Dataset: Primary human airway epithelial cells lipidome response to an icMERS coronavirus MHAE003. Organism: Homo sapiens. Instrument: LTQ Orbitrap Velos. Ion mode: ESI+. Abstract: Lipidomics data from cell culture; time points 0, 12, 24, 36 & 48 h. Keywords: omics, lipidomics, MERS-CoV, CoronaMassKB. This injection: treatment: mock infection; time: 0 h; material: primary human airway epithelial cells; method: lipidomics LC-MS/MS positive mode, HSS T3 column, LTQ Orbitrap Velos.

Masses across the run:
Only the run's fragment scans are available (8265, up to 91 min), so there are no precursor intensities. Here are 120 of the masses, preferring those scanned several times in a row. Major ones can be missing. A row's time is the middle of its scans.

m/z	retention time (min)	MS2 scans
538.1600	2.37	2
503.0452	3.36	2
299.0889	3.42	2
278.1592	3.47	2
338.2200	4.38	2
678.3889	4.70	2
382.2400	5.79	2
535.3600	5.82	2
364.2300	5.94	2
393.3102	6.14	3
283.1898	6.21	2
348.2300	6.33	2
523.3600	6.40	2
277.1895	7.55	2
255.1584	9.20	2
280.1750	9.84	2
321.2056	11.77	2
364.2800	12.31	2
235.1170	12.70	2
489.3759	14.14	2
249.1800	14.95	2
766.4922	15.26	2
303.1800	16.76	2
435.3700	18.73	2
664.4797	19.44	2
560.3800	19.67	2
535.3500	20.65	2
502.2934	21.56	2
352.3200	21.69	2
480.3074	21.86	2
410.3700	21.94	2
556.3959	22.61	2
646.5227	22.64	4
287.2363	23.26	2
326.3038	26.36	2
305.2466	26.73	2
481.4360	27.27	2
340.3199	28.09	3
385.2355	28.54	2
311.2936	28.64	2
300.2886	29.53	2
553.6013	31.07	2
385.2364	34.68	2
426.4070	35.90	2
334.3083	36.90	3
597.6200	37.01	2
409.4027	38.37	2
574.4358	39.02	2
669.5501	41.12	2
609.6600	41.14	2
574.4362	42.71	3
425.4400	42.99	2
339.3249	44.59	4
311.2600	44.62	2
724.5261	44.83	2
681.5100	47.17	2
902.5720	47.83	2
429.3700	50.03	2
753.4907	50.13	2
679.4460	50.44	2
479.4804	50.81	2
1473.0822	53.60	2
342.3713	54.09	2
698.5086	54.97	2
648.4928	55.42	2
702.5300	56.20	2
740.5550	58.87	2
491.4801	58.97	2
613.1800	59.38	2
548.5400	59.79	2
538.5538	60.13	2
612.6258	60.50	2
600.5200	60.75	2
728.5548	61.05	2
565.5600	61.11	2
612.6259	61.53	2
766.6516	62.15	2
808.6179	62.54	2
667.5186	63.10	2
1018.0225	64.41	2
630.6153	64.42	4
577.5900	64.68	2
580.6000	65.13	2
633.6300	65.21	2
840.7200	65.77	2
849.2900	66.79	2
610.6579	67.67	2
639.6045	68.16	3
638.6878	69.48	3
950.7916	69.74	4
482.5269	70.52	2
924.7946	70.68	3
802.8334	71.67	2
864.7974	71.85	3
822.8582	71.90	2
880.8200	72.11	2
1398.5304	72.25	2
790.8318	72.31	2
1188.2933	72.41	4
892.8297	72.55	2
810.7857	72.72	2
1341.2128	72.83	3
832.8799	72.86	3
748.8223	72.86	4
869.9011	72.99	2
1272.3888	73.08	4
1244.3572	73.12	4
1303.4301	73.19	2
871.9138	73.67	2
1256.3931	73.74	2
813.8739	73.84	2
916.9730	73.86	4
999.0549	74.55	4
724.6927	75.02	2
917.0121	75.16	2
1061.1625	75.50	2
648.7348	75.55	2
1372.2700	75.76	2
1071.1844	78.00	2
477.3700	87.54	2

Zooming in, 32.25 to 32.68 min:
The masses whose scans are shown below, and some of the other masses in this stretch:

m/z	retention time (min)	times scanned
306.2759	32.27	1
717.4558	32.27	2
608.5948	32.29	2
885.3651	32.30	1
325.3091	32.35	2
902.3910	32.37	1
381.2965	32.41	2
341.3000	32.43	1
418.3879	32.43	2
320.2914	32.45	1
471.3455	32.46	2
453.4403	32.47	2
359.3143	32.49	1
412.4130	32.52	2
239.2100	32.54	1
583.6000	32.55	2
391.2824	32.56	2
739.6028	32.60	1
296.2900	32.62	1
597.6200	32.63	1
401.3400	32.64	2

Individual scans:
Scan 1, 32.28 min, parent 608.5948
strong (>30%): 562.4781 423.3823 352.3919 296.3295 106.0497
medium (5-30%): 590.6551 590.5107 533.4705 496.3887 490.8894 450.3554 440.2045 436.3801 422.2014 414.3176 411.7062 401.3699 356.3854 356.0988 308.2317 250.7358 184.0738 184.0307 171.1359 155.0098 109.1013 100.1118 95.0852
Tentative composition C39H78NO3+. A better scan would help confirm this.

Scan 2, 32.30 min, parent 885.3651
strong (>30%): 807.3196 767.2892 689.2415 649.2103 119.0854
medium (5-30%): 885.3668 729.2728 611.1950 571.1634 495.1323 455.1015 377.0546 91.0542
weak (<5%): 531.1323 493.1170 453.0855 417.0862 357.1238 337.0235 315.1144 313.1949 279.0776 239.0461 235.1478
Tentatively CC(C)(c1ccccc1)c1ccc(OP2(=O)OCC3(CO2)COP(=O)(Oc2ccc(C(C)(C)c4ccccc4)cc2C(C)(C)c2ccccc2)OC3)c(C(C)(C)c2ccccc2)c1 (C53H58O8P2, [M+H]+). Confidence 0.70.
Annotated peaks: 91.0542 = C7H7+ | 119.0854 = C9H11+ | 729.2728 = C41H47O8P2+ loss of C12H12 | 807.3196 = C47H53O8P2+ loss of C6H6 | 885.3668 = precursor
Structure candidates for C53H58O8P2 [M+H]+, most likely first: CC(C)(c1ccccc1)c1ccc(OP2(=O)OCC3(CO2)COP(=O)(Oc2ccc(C(C)(C)c4ccccc4)cc2C(C)(C)c2ccccc2)OC3)c(C(C)(C)c2ccccc2)c1, p=0.70 | something else, p=0.30

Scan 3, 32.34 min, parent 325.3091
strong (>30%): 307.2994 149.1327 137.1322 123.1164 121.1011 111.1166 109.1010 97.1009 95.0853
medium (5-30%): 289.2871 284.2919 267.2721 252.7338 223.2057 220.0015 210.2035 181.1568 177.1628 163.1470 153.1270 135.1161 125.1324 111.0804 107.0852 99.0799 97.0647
Likely formula C21H40O2 ([M+H]+, ion C21H41O2+). Confidence 0.91. Class: Fatty Acyls.
Annotated peaks: 95.0853 = C7H11+ | 97.0647 = C6H9O+ | 97.1009 = C7H13+ | 99.0799 = C6H11O+ | 107.0852 = C8H11+ | 109.1010 = C8H13+ | 111.0804 = C7H11O+ | 111.1166 = C8H15+ | 121.1011 = C9H13+ | 123.1164 = C9H15+ | 125.1324 = C9H17+ | 135.1161 = C10H15+ | 137.1322 = C10H17+ loss of C11H24O2 | 149.1327 = C11H17+ | 153.1270 = C10H17O+ loss of C11H24O | 163.1470 = C12H19+ | 177.1628 = C13H21+ | 223.2057 = C15H27O+ loss of C6H14O | 289.2871 = C21H37+ loss of 2 H2O | 307.2994 = C21H39O+ loss of H2O

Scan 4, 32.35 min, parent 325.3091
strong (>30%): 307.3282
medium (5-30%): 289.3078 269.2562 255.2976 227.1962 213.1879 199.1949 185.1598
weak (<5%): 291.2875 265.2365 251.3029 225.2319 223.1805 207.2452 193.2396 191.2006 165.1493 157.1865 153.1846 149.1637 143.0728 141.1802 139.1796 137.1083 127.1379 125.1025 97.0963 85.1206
The ion is C21H41O2+. A better scan would help confirm this. Some main peaks are unassigned, so the spectrum may be mixed.

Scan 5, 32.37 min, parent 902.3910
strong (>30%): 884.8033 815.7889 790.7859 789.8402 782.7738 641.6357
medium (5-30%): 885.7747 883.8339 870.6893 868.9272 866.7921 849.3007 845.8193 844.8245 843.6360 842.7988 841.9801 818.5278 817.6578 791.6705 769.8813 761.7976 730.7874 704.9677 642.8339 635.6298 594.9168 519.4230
Tentative composition C53H62NO8P2+. This ion alone may not settle the call. Some main peaks are unassigned, so the spectrum may be mixed.

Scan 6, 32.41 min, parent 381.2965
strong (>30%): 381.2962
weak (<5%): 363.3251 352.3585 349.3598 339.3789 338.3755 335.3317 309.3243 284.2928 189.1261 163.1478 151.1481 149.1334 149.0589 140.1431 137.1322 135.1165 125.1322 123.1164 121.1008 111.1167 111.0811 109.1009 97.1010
Tentative composition C21H42NaO4+. Confidence 0.78.
Annotated peaks: 97.1010 = C7H13+ | 109.1009 = C8H13+ | 111.0811 = C7H11O+ | 111.1167 = C8H15+ | 121.1008 = C9H13+ | 123.1164 = C9H15+ | 125.1322 = C9H17+ | 135.1165 = C10H15+ | 137.1322 = C10H17+ | 151.1481 = C11H19+ | 163.1478 = C12H19+ | 381.2962 = precursor

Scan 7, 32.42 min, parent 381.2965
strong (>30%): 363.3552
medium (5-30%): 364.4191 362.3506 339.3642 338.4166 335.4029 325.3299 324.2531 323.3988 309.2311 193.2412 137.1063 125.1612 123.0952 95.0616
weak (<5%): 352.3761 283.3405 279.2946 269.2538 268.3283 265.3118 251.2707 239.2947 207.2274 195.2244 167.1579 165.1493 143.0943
Tentative composition C21H42NaO4+. A better scan would help confirm this. Some main peaks are unassigned, so the spectrum may be mixed.

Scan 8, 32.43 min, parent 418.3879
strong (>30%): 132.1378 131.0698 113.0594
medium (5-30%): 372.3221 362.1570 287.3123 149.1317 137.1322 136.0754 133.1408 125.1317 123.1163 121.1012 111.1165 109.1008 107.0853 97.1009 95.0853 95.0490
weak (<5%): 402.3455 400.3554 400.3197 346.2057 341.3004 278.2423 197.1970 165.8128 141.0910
Ranked ion formulas (unconfirmed): C24H52NO4+ 0.51. If C24H52NO4+: assigned ions: 149.1317 C11H17+, 141.0910 C8H13O2+, 137.1322 C10H17+, 131.0698 C6H11O3+, 125.1317 C9H17+, 123.1163 C9H15+, 121.1012 C9H13+, 113.0594 C6H9O2+, 111.1165 C8H15+, 109.1008 C8H13+, 107.0853 C8H11+, 97.1009 C7H13+, 95.0853 C7H11+, 95.0490 C6H7O+. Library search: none.

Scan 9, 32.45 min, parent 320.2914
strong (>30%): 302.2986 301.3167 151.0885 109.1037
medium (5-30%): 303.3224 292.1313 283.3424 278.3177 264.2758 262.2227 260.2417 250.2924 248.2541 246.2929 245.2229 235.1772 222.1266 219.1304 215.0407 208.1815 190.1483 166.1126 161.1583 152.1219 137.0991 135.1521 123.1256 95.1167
Tentative composition C21H38NO+. A better scan would help confirm this. Some main peaks are unassigned, so the spectrum may be mixed.

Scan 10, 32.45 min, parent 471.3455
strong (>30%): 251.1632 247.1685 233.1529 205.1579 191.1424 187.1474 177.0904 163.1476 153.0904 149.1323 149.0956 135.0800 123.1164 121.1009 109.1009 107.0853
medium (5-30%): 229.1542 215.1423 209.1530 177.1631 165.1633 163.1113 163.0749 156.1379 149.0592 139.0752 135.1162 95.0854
Likely formula C30H46O4 ([M+H]+, ion C30H47O4+). Confidence 0.78.
Annotated peaks: 95.0854 = C7H11+ | 107.0853 = C8H11+ | 109.1009 = C8H13+ | 121.1009 = C9H13+ | 123.1164 = C9H15+ | 135.0800 = C9H11O+ | 135.1162 = C10H15+ | 139.0752 = C8H11O2+ | 149.0592 = C9H9O2+ | 149.0956 = C10H13O+ | 149.1323 = C11H17+ | 153.0904 = C9H13O2+ | 163.0749 = C10H11O2+ | 163.1113 = C11H15O+ | 163.1476 = C12H19+ | 165.1633 = C12H21+ | 177.0904 = C11H13O2+ | 177.1631 = C13H21+ | 187.1474 = C14H19+ | 191.1424 = C13H19O+ | 205.1579 = C14H21O+ | 209.1530 = C13H21O2+ | 215.1423 = C15H19O+ | 233.1529 = C15H21O2+ | 247.1685 = C16H23O2+ | 251.1632 = C15H23O3+

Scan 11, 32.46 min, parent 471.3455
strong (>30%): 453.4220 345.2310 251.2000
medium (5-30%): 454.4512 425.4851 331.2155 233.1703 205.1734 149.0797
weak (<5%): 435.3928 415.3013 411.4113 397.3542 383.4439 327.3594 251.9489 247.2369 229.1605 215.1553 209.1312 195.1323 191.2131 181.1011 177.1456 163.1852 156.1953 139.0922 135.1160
Tentative composition C30H47O4+. Some main peaks are unassigned, so the spectrum may be mixed.

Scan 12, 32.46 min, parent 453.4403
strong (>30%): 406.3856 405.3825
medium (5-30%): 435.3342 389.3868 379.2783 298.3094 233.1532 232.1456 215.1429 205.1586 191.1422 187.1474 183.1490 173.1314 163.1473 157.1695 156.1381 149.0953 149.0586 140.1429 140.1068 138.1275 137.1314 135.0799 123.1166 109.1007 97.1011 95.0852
Fragments with one fitting formula: 173.1314 C13H17+, 163.1473 C12H19+, 157.1695 C9H21N2+, 140.1429 C9H18N+, 138.1275 C9H16N+, 137.1314 C10H17+, 123.1166 C9H15+, 109.1007 C8H13+, 97.1011 C7H13+, 95.0852 C7H11+. No confident formula. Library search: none.

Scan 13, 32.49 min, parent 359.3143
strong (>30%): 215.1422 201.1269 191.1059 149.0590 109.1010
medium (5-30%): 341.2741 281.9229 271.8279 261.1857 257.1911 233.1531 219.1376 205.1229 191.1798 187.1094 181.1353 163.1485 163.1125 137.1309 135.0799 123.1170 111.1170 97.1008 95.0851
The ion is C21H43O4+.

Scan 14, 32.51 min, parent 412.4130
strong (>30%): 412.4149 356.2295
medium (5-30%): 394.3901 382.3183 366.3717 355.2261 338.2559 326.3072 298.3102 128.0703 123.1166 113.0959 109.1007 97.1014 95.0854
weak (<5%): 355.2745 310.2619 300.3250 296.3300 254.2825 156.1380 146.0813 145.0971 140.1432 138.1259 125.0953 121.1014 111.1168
Tentative composition C26H54NO2+.

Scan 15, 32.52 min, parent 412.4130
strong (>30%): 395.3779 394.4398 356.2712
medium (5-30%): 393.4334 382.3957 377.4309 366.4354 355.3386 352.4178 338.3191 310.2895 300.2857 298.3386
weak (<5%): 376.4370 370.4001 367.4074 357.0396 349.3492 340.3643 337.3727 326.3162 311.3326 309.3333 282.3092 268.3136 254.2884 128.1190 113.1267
Tentative composition C26H54NO2+. Some main peaks are unassigned, so the spectrum may be mixed.

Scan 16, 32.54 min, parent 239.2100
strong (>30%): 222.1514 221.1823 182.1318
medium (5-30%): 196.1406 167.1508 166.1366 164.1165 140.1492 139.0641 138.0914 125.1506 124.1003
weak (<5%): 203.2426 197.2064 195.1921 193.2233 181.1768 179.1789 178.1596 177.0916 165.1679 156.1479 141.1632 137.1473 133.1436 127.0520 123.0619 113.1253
Tentative composition C14H27N2O+. A better scan would help confirm this. Some main peaks are unassigned, so the spectrum may be mixed.

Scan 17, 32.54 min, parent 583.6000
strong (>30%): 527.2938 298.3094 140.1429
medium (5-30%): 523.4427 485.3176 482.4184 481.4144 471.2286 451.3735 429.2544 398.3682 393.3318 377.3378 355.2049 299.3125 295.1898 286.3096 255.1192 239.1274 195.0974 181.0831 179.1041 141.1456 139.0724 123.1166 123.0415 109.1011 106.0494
Fragments with one fitting formula: 140.1429 C9H18N+, 123.1166 C9H15+, 109.1011 C8H13+, 106.0494 C3H8NO3+. No confident formula. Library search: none.

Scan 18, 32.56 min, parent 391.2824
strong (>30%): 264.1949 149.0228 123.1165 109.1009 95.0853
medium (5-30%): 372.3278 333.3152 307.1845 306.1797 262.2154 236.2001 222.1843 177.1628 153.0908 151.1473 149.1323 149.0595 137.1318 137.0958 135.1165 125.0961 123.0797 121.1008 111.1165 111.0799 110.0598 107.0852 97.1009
Likely formula C24H38O4 ([M+H]+, ion C24H39O4+). Confidence 0.91.
Annotated peaks: 95.0853 = C7H11+ | 97.1009 = C7H13+ | 107.0852 = C8H11+ | 109.1009 = C8H13+ | 111.0799 = C7H11O+ | 111.1165 = C8H15+ | 121.1008 = C9H13+ | 123.0797 = C8H11O+ | 123.1165 = C9H15+ | 125.0961 = C8H13O+ | 135.1165 = C10H15+ | 137.0958 = C9H13O+ | 137.1318 = C10H17+ | 149.0228 = C8H5O3+ | 149.0595 = C9H9O2+ | 149.1323 = C11H17+ | 151.1473 = C11H19+ | 153.0908 = C9H13O2+ | 177.1628 = C13H21+

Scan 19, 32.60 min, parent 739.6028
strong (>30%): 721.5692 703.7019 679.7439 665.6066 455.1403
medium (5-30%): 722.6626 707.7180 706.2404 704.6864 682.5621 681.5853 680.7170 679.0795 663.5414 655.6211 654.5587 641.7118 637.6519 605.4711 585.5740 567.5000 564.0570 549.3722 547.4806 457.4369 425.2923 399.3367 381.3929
Tentative composition C42H84NaO8+. This ion alone may not settle the call. Some main peaks are unassigned, so the spectrum may be mixed.

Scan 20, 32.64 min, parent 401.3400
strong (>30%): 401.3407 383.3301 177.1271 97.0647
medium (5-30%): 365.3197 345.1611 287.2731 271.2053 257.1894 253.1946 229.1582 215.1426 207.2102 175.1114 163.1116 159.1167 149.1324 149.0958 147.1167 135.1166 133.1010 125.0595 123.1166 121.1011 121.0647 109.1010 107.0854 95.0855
Tentatively 7-alpha-hydroxy-4-cholesten-3-one, CC(C)CCCC(C)C1CCC2C3C(O)CC4=CC(=O)CCC4(C)C3CCC12C (C27H44O2, [M+H]+). Confidence 0.51. Class: Steroids and steroid derivatives.
Annotated peaks: 95.0855 = C7H11+ | 97.0647 = C6H9O+ | 107.0854 = C8H11+ | 109.1010 = C8H13+ | 121.0647 = C8H9O+ | 121.1011 = C9H13+ | 123.1166 = C9H15+ | 125.0595 = C7H9O2+ | 133.1010 = C10H13+ | 135.1166 = C10H15+ | 147.1167 = C11H15+ | 149.0958 = C10H13O+ | 149.1324 = C11H17+ | 159.1167 = C12H15+ | 163.1116 = C11H15O+ | 175.1114 = C12H15O+ | 177.1271 = C12H17O+ | 207.2102 = C15H27+ loss of C12H18O2 | 215.1426 = C15H19O+ loss of C12H26O | 229.1582 = C16H21O+ loss of C11H24O | 257.1894 = C18H25O+ loss of C9H20O | 271.2053 = C19H27O+ loss of C8H18O | 287.2731 = C21H35+ loss of C6H10O2 | 365.3197 = C27H41+ loss of 2 H2O | 383.3301 = C27H43O+ loss of H2O | 401.3407 = precursor
Structure candidates for C27H44O2 [M+H]+, most likely first: 7-alpha-hydroxy-4-cholesten-3-one, CC(C)CCCC(C)C1CCC2C3C(O)CC4=CC(=O)CCC4(C)C3CCC12C, p=0.51 | CC(C)CCCC(C)C1CC(O)C2C3CC=C4CC(=O)CCC4(C)C3CCC12C, p=0.08 | CC(C)CCCC(C)C1CCC2C3CC(O)C4=CC(=O)CCC4(C)C3CCC12C, p=0.06 | CC(C)CCCC(C)C1CCC2C3CCC4=CC(=O)CCC4(C)C3C(O)CC12C, p=0.05 | CC(C)CCCC(C)C1CCC2C3CCC4=CC(=O)CC(O)C4(C)C3CCC12C, p=0.04 | something else, p=0.26

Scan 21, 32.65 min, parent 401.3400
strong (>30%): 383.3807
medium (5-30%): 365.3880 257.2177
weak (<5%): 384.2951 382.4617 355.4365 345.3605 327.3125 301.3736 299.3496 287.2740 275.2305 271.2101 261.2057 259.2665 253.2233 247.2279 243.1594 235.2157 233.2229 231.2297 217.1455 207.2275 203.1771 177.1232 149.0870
The ion is C27H45O2+. A better scan would help confirm this. Some main peaks are unassigned, so the spectrum may be mixed.

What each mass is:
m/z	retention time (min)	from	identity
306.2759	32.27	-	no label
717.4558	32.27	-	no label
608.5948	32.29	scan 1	tentatively C39H78NO3+
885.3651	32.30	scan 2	tentatively CC(C)(c1ccccc1)c1ccc(OP2(=O)OCC3(CO2)COP(=O)(Oc2ccc(C(C)(C)c4ccccc4)cc2C(C)(C)c2ccccc2)OC3)c(C(C)(C)c2ccccc2)c1, C53H58O8P2 [M+H]+, usually a lab contaminant
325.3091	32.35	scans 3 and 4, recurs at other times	probably C21H40O2 [M+H]+ (perhaps background, or a peak's tail)
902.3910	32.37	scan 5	tentatively C53H62NO8P2+ (the spectrum may be mixed)
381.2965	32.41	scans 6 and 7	tentatively C21H42NaO4+
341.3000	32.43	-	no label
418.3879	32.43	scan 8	no label
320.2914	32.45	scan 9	tentatively C21H38NO+ (the spectrum may be mixed)
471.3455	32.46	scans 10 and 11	probably C30H46O4 [M+H]+
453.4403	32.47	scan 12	no label
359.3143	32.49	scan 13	probably C21H43O4+
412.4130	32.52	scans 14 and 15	tentatively C26H54NO2+
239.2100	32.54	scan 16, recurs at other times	tentatively C14H27N2O+ (the spectrum may be mixed) (perhaps background, or a peak's tail)
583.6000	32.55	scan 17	no label
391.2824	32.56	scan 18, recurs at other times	probably C24H38O4 [M+H]+ (perhaps background, or a peak's tail)
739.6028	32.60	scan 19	tentatively C42H84NaO8+ (the spectrum may be mixed)
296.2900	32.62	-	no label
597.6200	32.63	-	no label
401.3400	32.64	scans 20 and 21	tentatively 7-alpha-hydroxy-4-cholesten-3-one, C27H44O2 [M+H]+